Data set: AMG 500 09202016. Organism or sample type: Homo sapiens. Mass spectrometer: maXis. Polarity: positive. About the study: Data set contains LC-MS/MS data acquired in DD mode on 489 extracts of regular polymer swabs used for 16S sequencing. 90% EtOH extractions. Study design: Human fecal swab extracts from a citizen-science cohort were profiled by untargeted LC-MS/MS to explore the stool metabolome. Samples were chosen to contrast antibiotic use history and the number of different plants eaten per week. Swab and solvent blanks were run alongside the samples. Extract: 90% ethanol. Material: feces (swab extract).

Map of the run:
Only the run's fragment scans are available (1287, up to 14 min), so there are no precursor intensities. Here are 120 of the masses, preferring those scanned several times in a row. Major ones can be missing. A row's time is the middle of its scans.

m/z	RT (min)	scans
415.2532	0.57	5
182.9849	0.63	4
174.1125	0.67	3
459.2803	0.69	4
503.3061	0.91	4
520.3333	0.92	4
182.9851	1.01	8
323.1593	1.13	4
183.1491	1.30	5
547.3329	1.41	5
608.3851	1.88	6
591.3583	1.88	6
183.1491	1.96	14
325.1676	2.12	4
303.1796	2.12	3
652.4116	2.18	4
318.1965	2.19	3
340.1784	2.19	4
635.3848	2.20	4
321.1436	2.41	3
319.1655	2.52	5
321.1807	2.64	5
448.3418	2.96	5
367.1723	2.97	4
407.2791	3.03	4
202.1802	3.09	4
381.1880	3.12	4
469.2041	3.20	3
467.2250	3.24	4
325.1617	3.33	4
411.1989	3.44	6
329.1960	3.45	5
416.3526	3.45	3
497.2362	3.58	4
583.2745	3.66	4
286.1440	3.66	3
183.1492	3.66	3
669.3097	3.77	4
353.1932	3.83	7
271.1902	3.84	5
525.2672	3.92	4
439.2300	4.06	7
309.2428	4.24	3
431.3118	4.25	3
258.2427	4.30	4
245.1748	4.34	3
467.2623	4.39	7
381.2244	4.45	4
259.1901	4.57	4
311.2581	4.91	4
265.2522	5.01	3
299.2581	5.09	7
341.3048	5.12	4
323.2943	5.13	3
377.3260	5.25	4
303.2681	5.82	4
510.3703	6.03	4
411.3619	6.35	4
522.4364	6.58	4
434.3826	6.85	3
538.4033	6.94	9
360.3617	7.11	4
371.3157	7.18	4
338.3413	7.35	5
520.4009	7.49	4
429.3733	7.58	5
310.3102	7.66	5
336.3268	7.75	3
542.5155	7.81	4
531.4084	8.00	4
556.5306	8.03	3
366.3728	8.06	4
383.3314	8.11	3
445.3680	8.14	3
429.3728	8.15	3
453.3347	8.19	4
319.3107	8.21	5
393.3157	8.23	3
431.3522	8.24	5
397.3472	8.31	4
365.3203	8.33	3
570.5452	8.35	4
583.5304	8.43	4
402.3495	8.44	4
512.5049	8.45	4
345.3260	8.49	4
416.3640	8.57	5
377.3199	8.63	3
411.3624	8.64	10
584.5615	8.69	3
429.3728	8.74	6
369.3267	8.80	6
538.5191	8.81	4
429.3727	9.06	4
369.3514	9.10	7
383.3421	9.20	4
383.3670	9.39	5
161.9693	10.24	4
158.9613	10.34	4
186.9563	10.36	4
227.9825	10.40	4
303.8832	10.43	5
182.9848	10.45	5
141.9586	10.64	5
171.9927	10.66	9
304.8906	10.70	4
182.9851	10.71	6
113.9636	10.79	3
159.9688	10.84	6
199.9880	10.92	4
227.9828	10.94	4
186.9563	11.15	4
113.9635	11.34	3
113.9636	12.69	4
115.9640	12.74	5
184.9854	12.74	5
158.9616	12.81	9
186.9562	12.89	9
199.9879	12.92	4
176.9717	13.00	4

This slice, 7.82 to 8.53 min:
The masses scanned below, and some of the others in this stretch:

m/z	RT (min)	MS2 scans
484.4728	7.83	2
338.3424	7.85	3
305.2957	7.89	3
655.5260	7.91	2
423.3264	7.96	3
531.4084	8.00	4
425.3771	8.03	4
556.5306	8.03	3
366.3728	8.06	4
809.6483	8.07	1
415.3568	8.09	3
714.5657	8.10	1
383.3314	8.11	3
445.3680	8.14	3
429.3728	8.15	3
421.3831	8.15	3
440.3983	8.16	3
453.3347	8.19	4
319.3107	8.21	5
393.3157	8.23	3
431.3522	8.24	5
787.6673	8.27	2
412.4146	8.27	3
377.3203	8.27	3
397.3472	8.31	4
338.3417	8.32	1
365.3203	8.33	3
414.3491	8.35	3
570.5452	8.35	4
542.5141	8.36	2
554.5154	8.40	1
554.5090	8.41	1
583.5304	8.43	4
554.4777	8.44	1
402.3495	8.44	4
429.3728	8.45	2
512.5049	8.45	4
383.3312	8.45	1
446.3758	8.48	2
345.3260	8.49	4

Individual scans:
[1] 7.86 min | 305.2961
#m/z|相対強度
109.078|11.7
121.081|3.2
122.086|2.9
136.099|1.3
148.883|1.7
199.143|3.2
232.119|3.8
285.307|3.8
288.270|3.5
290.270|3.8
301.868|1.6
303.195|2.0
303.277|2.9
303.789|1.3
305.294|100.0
Tentative composition C20H37N2+. This scan alone may not settle the call.

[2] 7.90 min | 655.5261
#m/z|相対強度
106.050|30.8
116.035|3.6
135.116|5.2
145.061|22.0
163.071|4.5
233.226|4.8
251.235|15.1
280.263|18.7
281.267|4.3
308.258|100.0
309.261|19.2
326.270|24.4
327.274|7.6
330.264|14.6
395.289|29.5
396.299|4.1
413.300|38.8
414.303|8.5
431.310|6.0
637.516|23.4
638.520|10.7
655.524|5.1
C37H71N2O7+; most likely C37H70N2O7 as [M+H]+. No structure assigned. (p = 0.98). Likely class: Carboxylic acids and derivatives.
Peak assignments: 106.050 = C3H8NO3+ | 135.116 = C10H15+ | 145.061 = C5H9N2O3+ | 163.071 = C5H11N2O4+ | 233.226 = C17H29+ | 251.235 = C17H31O+ | 280.263 = C18H34NO+ | 308.258 = C19H34NO2+ | 326.270 = C19H36NO3+ | 330.264 = C18H36NO4+ | 395.289 = C22H39N2O4+ | 413.300 = C22H41N2O5+ | 431.310 = C22H43N2O6+ | 637.516 = C37H69N2O6+ (H2O lost) | 655.524 = C37H71N2O7+ precursor
Ranked candidates for C37H70N2O7 [M+H]+: CC(C)CCCCCCCCCCCC(=O)OC(CCCCCCCCCCCC(C)C)CC(=O)NCC(=O)NC(CO)C(=O)O (0.49) | NAGlySer 15:0/17:0, CCCCCCCCCCCCCCC(=O)OC(CCCCCCCC)CCCCCCCC(=O)NCC(=O)NC(CO)C(=O)O (0.05) | none of these (0.46)

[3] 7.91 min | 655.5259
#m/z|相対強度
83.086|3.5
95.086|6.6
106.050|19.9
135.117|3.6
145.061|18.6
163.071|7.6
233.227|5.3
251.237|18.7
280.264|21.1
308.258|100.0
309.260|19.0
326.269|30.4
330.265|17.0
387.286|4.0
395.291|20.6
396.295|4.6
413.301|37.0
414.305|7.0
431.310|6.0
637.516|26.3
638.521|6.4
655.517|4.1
C37H71N2O7+; most likely C37H70N2O7 as [M+H]+. No structure assigned. (p = 0.98). Likely class: Carboxylic acids and derivatives.
Peak assignments: 95.086 = C7H11+ | 106.050 = C3H8NO3+ | 145.061 = C5H9N2O3+ | 163.071 = C5H11N2O4+ | 251.237 = C17H31O+ | 280.264 = C18H34NO+ | 308.258 = C19H34NO2+ | 326.269 = C19H36NO3+ | 330.265 = C21H34N2O+• | 395.291 = C22H39N2O4+ | 413.301 = C22H41N2O5+ | 431.310 = C22H43N2O6+ | 637.516 = C37H69N2O6+ (H2O lost)
Ranked candidates for C37H70N2O7 [M+H]+: CC(C)CCCCCCCCCCCC(=O)OC(CCCCCCCCCCCC(C)C)CC(=O)NCC(=O)NC(CO)C(=O)O (0.49) | NAGlySer 15:0/17:0, CCCCCCCCCCCCCCC(=O)OC(CCCCCCCC)CCCCCCCC(=O)NCC(=O)NC(CO)C(=O)O (0.05) | none of these (0.46)

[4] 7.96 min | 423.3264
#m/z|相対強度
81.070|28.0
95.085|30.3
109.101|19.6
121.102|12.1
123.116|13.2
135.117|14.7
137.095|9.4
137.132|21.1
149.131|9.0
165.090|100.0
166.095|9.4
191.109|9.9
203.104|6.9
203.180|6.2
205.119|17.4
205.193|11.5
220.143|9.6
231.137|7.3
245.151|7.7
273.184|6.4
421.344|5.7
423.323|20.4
The ion is C29H43O2+. (p = 1.00). Likely class: Prenol lipids.
Peak assignments: 81.070 = C6H9+ | 95.085 = C7H11+ | 109.101 = C8H13+ | 121.102 = C9H13+ | 123.116 = C9H15+ | 135.117 = C10H15+ | 137.095 = C9H13O+ | 137.132 = C10H17+ | 149.131 = C11H17+ | 165.090 = C10H13O2+ | 203.180 = C15H23+ | 231.137 = C15H19O2+ (C14H24 lost) | 273.184 = C18H25O2+ (C11H18 lost) | 423.323 = C29H43O2+ precursor

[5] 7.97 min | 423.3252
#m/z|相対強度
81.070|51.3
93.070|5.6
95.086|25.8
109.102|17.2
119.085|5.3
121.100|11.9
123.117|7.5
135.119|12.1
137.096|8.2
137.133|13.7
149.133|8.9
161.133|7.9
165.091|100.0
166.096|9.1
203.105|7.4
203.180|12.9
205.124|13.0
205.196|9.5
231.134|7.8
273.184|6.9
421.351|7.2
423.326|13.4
The ion is C29H43O2+. (p = 1.00). Likely class: Prenol lipids.
Peak assignments: 81.070 = C6H9+ | 93.070 = C7H9+ | 95.086 = C7H11+ | 109.102 = C8H13+ | 119.085 = C9H11+ | 123.117 = C9H15+ | 137.096 = C9H13O+ | 137.133 = C10H17+ | 149.133 = C11H17+ | 165.091 = C10H13O2+ | 203.180 = C15H23+ | 205.196 = C15H25+ | 273.184 = C18H25O2+ (C11H18 lost) | 423.326 = C29H43O2+ precursor

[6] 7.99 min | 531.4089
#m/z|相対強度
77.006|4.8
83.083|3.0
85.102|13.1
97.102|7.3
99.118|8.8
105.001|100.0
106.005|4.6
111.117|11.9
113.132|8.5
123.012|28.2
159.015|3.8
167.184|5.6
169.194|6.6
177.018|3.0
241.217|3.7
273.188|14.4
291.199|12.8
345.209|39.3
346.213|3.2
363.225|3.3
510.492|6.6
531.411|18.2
C30H58O5S, [M+H]+, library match (level 2). SMILES C(CCC)CC(O)CCCCCCOC(=O)CCSCCC(=O)OCCCCCCCCCCCC Chain, branch and double-bond positions are not determined. Class: Organic acids and derivatives / Carboxylic acids and derivatives.
Peak assignments: 77.006 = C2H5OS+ | 85.102 = C6H13+ | 97.102 = C7H13+ | 99.118 = C7H15+ | 105.001 = C3H5O2S+ | 111.117 = C8H15+ | 113.132 = C8H17+ | 123.012 = C3H7O3S+ | 169.194 = C12H25+ | 241.217 = C15H29O2+ | 273.188 = C15H29O2S+ | 291.199 = C15H31O3S+ | 345.209 = C18H33O4S+ (C12H26O lost) | 531.411 = C30H59O5S+ precursor

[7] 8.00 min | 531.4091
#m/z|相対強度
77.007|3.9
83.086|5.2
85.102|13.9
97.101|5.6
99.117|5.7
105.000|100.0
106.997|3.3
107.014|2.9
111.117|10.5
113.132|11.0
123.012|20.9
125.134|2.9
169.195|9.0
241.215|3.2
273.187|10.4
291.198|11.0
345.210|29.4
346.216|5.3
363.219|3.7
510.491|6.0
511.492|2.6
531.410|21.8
C30H58O5S, [M+H]+, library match (level 2). SMILES C(CCCCOC(=O)CCSCCC(=O)OCCCCCCCCCCCC)CC(O)CCCCC Branching and double-bond position are not determined by this spectrum. Class: Carboxylic acids and derivatives.
Peak assignments: 83.086 = C6H11+ | 85.102 = C6H13+ | 97.101 = C7H13+ | 99.117 = C7H15+ | 105.000 = C3H5O2S+ | 111.117 = C8H15+ | 113.132 = C8H17+ | 123.012 = C3H7O3S+ | 169.195 = C12H25+ | 241.215 = C15H29O2+ | 273.187 = C15H29O2S+ | 291.198 = C15H31O3S+ | 345.210 = C18H33O4S+ (C12H26O lost) | 363.219 = C18H35O5S+ (C12H24 lost) | 531.410 = C30H59O5S+ precursor

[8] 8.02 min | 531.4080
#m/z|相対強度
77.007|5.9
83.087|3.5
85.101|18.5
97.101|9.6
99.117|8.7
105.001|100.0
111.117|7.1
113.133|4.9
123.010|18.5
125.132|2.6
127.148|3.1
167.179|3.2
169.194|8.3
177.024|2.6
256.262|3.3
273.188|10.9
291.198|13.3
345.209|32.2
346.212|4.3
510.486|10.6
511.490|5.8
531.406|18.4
[M+H]+ of C30H58O5S; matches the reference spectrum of C(CCCCCCC)CCCCOC(=O)CCSCCC(=O)OCCCCCCC(O)CCCCC. Branching and double-bond position are not determined by this spectrum. Class: Carboxylic acids and derivatives.
Peak assignments: 85.101 = C6H13+ | 97.101 = C7H13+ | 99.117 = C7H15+ | 105.001 = C3H5O2S+ | 111.117 = C8H15+ | 113.133 = C8H17+ | 123.010 = C3H7O3S+ | 125.132 = C9H17+ | 127.148 = C9H19+ | 167.179 = C12H23+ | 169.194 = C12H25+ | 273.188 = C15H29O2S+ | 291.198 = C15H31O3S+ | 345.209 = C18H33O4S+ (C12H26O lost) | 531.406 = C30H59O5S+ precursor

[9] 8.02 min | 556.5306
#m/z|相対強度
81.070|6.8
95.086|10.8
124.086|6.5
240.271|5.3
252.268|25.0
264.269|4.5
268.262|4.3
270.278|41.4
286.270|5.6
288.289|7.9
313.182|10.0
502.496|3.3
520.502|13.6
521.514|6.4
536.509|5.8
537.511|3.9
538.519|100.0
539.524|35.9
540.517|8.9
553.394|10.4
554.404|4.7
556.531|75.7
C34H70NO4+; most likely C34H69NO4 as [M+H]+. No structure assigned. (p = 0.96). Likely class: Sphingolipids.
Peak assignments: 81.070 = C6H9+ | 95.086 = C7H11+ | 252.268 = C17H34N+ | 264.269 = C18H34N+ | 268.262 = C17H34NO+ | 270.278 = C17H36NO+ | 288.289 = C17H38NO2+ | 538.519 = C34H68NO3+ (H2O lost) | 556.531 = C34H70NO4+ precursor

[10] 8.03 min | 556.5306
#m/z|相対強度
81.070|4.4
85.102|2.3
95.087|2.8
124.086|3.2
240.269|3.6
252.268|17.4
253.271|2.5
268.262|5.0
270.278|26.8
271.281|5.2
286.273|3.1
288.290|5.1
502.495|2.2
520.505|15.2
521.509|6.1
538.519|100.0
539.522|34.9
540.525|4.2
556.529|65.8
C34H70NO4+; most likely C34H69NO4 as [M+H]+. No structure assigned. (p = 0.99). Likely class: Sphingolipids.
Peak assignments: 81.070 = C6H9+ | 252.268 = C17H34N+ | 268.262 = C17H34NO+ | 270.278 = C17H36NO+ | 288.290 = C17H38NO2+ | 520.505 = C34H66NO2+ (2 H2O lost) | 538.519 = C34H68NO3+ (H2O lost) | 556.529 = C34H70NO4+ precursor

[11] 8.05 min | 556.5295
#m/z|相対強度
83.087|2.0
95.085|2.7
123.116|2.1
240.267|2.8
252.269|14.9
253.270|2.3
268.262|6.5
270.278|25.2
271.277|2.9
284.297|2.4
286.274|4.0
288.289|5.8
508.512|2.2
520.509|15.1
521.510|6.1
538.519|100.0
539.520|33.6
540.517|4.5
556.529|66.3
C34H70NO4+; most likely C34H69NO4 as [M+H]+. No structure assigned. (p = 0.99). Likely class: Sphingolipids.
Peak assignments: 252.269 = C17H34N+ | 268.262 = C17H34NO+ | 270.278 = C17H36NO+ | 286.274 = C17H36NO2+ | 288.289 = C17H38NO2+ | 520.509 = C34H66NO2+ (2 H2O lost) | 538.519 = C34H68NO3+ (H2O lost) | 556.529 = C34H70NO4+ precursor

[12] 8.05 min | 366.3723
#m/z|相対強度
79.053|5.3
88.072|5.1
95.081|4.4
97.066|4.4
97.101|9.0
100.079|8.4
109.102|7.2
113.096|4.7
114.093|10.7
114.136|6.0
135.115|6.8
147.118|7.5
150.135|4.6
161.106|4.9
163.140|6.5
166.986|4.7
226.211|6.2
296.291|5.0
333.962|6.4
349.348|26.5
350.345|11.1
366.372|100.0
Tentative composition C24H48NO+.

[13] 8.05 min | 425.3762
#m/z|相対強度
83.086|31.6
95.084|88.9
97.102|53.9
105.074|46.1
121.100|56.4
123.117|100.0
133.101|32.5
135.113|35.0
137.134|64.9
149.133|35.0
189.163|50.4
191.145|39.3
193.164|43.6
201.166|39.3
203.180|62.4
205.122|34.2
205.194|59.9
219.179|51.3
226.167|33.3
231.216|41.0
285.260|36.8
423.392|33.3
Small ions: 133.101 C10H13+, 123.117 C9H15+, 97.102 C7H13+, 83.086 C6H11+.

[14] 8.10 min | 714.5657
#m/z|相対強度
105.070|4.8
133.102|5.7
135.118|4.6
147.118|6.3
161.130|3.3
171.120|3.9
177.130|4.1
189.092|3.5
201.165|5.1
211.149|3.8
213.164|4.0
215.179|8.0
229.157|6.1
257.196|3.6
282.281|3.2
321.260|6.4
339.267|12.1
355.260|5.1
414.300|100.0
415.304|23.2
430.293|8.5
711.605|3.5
C44H76NO6+; most likely C44H75NO6 as [M+H]+. No structure assigned. (p = 0.91). Likely class: Steroids and steroid derivatives.
Peak assignments: 105.070 = C8H9+ | 215.179 = C16H23+ | 339.267 = C24H35O+ | 414.300 = C26H40NO3+ | 430.293 = C26H40NO4+
Ranked candidates for C44H75NO6 [M+H]+: CCCCCCCCC=CCCCCCCCC(=O)OC1CCC2(C)C(CCC3C2CC(O)C2(C)C(C(C)CCC(=O)NCC(=O)O)CCC32)C1 (in silico) (0.10) | CCCCCCCCC=CCCCCCCCC(=O)OC1CC2C(CCC3CC(O)CCC32C)C2CCC(C(C)CCC(=O)NCC(=O)O)C12C (in silico) (0.03) | none of these (0.87)

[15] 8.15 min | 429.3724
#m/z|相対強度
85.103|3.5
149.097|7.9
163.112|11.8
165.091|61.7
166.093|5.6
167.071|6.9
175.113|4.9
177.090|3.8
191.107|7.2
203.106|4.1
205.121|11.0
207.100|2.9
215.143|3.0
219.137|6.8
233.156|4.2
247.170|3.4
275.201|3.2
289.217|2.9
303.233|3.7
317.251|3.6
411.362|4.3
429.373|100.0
The ion is C29H49O2+. (p = 0.98). Likely class: Prenol lipids.
Peak assignments: 163.112 = C11H15O+ | 165.091 = C10H13O2+ | 177.090 = C11H13O2+ | 191.107 = C12H15O2+ | 203.106 = C13H15O2+ | 205.121 = C13H17O2+ | 215.143 = C15H19O+ | 219.137 = C14H19O2+ | 275.201 = C18H27O2+ (C11H22 lost) | 303.233 = C20H31O2+ (C9H18 lost) | 411.362 = C29H47O+ (H2O lost) | 429.373 = C29H49O2+ precursor

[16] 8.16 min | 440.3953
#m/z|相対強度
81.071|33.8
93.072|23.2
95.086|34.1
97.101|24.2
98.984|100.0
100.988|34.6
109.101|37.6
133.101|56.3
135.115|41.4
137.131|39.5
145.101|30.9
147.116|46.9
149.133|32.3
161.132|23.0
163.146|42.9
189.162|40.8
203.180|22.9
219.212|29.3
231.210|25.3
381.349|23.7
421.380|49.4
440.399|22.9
Small ions: 161.132 C12H17+, 149.133 C11H17+, 147.116 C11H15+, 145.101 C11H13+, 133.101 C10H13+, 109.101 C8H13+, 97.101 C7H13+, 95.086 C7H11+.

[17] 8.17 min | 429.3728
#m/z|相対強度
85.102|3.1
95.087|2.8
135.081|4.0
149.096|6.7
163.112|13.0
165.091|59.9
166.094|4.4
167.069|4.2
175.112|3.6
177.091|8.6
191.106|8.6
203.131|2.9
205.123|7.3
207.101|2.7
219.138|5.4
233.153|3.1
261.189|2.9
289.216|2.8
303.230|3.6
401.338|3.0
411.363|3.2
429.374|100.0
The ion is C29H49O2+. (p = 0.99). Likely class: Prenol lipids.
Peak assignments: 85.102 = C6H13+ | 135.081 = C9H11O+ | 149.096 = C10H13O+ | 163.112 = C11H15O+ | 165.091 = C10H13O2+ | 175.112 = C12H15O+ | 177.091 = C11H13O2+ | 191.106 = C12H15O2+ | 205.123 = C13H17O2+ | 219.138 = C14H19O2+ | 233.153 = C15H21O2+ (C14H28 lost) | 289.216 = C19H29O2+ (C10H20 lost) | 303.230 = C20H31O2+ (C9H18 lost) | 411.363 = C29H47O+ (H2O lost) | 429.374 = C29H49O2+ precursor

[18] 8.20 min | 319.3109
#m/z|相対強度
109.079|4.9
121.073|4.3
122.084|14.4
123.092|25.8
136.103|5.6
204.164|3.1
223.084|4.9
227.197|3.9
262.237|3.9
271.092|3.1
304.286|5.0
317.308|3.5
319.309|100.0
The ion is C21H39N2+. (p = 0.98).
Peak assignments: 122.084 = C7H10N2+• | 123.092 = C7H11N2+ (C14H28 lost) | 304.286 = C20H36N2+• | 319.309 = C21H39N2+ precursor

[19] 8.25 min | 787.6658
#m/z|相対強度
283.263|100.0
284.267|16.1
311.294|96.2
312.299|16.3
Tentatively CCCCCCCCCCCCCCCCCC(=O)OCCOCCOCCOCCOCCOCCOC(=O)CCCCCCCCCCCCCCC or a related isomer (C46H90O9, [M+H]+). (p = 0.65).
Peak assignments: 283.263 = C18H35O2+ | 311.294 = C20H39O2+

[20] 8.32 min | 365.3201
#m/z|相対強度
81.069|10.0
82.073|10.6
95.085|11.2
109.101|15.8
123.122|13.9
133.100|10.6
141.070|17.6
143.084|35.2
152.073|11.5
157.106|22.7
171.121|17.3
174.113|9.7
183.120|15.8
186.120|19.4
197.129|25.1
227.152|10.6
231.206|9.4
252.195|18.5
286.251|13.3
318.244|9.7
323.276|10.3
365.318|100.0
Tentative composition C27H41+. This scan alone may not settle the call.

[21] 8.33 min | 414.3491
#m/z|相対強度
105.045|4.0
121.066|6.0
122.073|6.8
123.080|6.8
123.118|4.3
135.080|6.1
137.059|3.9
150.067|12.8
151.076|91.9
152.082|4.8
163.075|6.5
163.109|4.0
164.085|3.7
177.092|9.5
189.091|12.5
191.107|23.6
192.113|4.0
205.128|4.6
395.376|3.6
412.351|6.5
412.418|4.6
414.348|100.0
Candidate ion formulas, none certain: C24H49NO2P+, score 0.14.

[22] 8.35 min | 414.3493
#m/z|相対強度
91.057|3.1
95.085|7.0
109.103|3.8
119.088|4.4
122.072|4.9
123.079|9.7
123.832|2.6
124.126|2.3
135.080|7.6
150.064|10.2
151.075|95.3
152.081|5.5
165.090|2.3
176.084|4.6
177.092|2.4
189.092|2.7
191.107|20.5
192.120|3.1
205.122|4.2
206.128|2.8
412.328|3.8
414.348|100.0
Small ions: 135.080 C9H11O+, 95.085 C7H11+. Candidate ion formulas, none certain: C24H49NO2P+, score 0.17.

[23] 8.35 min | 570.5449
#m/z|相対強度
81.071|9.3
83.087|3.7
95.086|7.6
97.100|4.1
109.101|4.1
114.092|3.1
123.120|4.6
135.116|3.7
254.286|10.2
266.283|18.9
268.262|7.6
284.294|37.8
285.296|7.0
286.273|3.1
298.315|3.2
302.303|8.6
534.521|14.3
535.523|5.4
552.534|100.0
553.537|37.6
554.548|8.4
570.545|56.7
Tentatively the lipid Cer 35:0;O3 (C35H71NO4, [M+H]+). (p = 0.52).
Peak assignments: 95.086 = C7H11+ | 97.100 = C7H13+ | 109.101 = C8H13+ | 266.283 = C18H36N+ | 268.262 = C17H34NO+ | 284.294 = C18H38NO+ | 302.303 = C18H40NO2+ | 534.521 = C35H68NO2+ (2 H2O lost) | 552.534 = C35H70NO3+ (H2O lost) | 570.545 = C35H72NO4+ precursor

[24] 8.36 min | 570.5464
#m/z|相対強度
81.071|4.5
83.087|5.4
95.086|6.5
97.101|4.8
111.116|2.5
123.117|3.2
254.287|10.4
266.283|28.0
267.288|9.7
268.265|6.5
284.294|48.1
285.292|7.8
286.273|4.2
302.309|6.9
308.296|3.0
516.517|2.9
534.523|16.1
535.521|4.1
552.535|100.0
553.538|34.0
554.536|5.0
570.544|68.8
Tentatively the lipid Cer 35:0;O3 (C35H71NO4, [M+H]+). (p = 0.52).
Peak assignments: 95.086 = C7H11+ | 97.101 = C7H13+ | 266.283 = C18H36N+ | 284.294 = C18H38NO+ | 286.273 = C17H36NO2+ | 534.523 = C35H68NO2+ (2 H2O lost) | 552.535 = C35H70NO3+ (H2O lost) | 570.544 = C35H72NO4+ precursor

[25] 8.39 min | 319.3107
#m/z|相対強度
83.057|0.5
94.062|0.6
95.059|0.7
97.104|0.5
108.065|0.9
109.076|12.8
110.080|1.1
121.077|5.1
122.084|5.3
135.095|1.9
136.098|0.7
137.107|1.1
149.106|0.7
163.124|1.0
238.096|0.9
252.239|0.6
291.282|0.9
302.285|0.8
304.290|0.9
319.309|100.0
Tentatively N,N-dimethyl-1-tetradecylpyridin-1-ium-4-amine, CCCCCCCCCCCCCC[n+]1ccc(N(C)C)cc1 or a related isomer (C21H39N2, [M]+). This scan alone may not settle the call. (p = 0.67).
Peak assignments: 95.059 = C5H7N2+ | 109.076 = C6H9N2+ | 122.084 = C7H10N2+• | 137.107 = C8H13N2+ (C13H26 lost) | 319.309 = C21H39N2+ precursor

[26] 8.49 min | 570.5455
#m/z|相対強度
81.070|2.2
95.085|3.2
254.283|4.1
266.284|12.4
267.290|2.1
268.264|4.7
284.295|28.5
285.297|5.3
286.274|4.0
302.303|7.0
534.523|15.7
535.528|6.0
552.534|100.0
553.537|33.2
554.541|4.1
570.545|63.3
Tentatively the lipid Cer 35:0;O3 (C35H71NO4, [M+H]+). (p = 0.52).
Peak assignments: 254.283 = C17H36N+ | 266.284 = C18H36N+ | 268.264 = C17H34NO+ | 284.295 = C18H38NO+ | 286.274 = C17H36NO2+ | 534.523 = C35H68NO2+ (2 H2O lost) | 552.534 = C35H70NO3+ (H2O lost) | 570.545 = C35H72NO4+ precursor

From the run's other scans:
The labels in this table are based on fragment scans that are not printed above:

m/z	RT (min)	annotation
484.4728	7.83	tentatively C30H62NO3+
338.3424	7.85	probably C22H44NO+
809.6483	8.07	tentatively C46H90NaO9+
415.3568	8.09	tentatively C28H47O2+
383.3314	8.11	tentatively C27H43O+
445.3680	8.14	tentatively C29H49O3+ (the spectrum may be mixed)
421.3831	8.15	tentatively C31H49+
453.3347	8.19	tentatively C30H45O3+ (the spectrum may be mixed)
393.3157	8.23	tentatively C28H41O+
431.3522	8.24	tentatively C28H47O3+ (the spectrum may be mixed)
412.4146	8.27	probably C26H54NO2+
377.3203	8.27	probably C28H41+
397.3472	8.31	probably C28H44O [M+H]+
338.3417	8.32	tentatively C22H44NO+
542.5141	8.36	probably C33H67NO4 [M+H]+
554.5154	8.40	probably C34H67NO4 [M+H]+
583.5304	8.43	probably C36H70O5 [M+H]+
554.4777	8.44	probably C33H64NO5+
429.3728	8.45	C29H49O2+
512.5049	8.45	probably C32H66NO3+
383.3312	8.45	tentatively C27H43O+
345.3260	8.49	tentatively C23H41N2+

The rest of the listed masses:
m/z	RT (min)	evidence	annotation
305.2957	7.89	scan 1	tentatively C20H37N2+
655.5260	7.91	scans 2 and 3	probably C37H70N2O7 [M+H]+
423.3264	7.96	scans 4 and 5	C29H43O2+
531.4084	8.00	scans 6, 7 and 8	putatively CCCCCCCCCCCCOC(=O)CCSCCC(=O)OCCCCCCC(O)CCCCC or an isomer, C30H58O5S [M+H]+, usually a lab contaminant
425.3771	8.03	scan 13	no label
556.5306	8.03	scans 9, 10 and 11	probably C34H69NO4 [M+H]+
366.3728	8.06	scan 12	tentatively C24H48NO+
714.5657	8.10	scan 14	probably C44H75NO6 [M+H]+
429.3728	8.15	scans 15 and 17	C29H49O2+
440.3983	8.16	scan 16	no label
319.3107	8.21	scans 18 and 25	tentatively N,N-dimethyl-1-tetradecylpyridin-1-ium-4-amine or an isomer, C21H39N2 [M]+, usually a lab contaminant
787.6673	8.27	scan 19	tentatively CCCCCCCCCCCCCCCCCC(=O)OCCOCCOCCOCCOCCOCCOC(=O)CCCCCCCCCCCCCCC or an isomer, C46H90O9 [M+H]+, usually a lab contaminant
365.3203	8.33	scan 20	tentatively C27H41+
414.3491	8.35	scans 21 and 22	no label
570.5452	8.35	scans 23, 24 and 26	tentatively Cer 35:0;O3, C35H71NO4 [M+H]+
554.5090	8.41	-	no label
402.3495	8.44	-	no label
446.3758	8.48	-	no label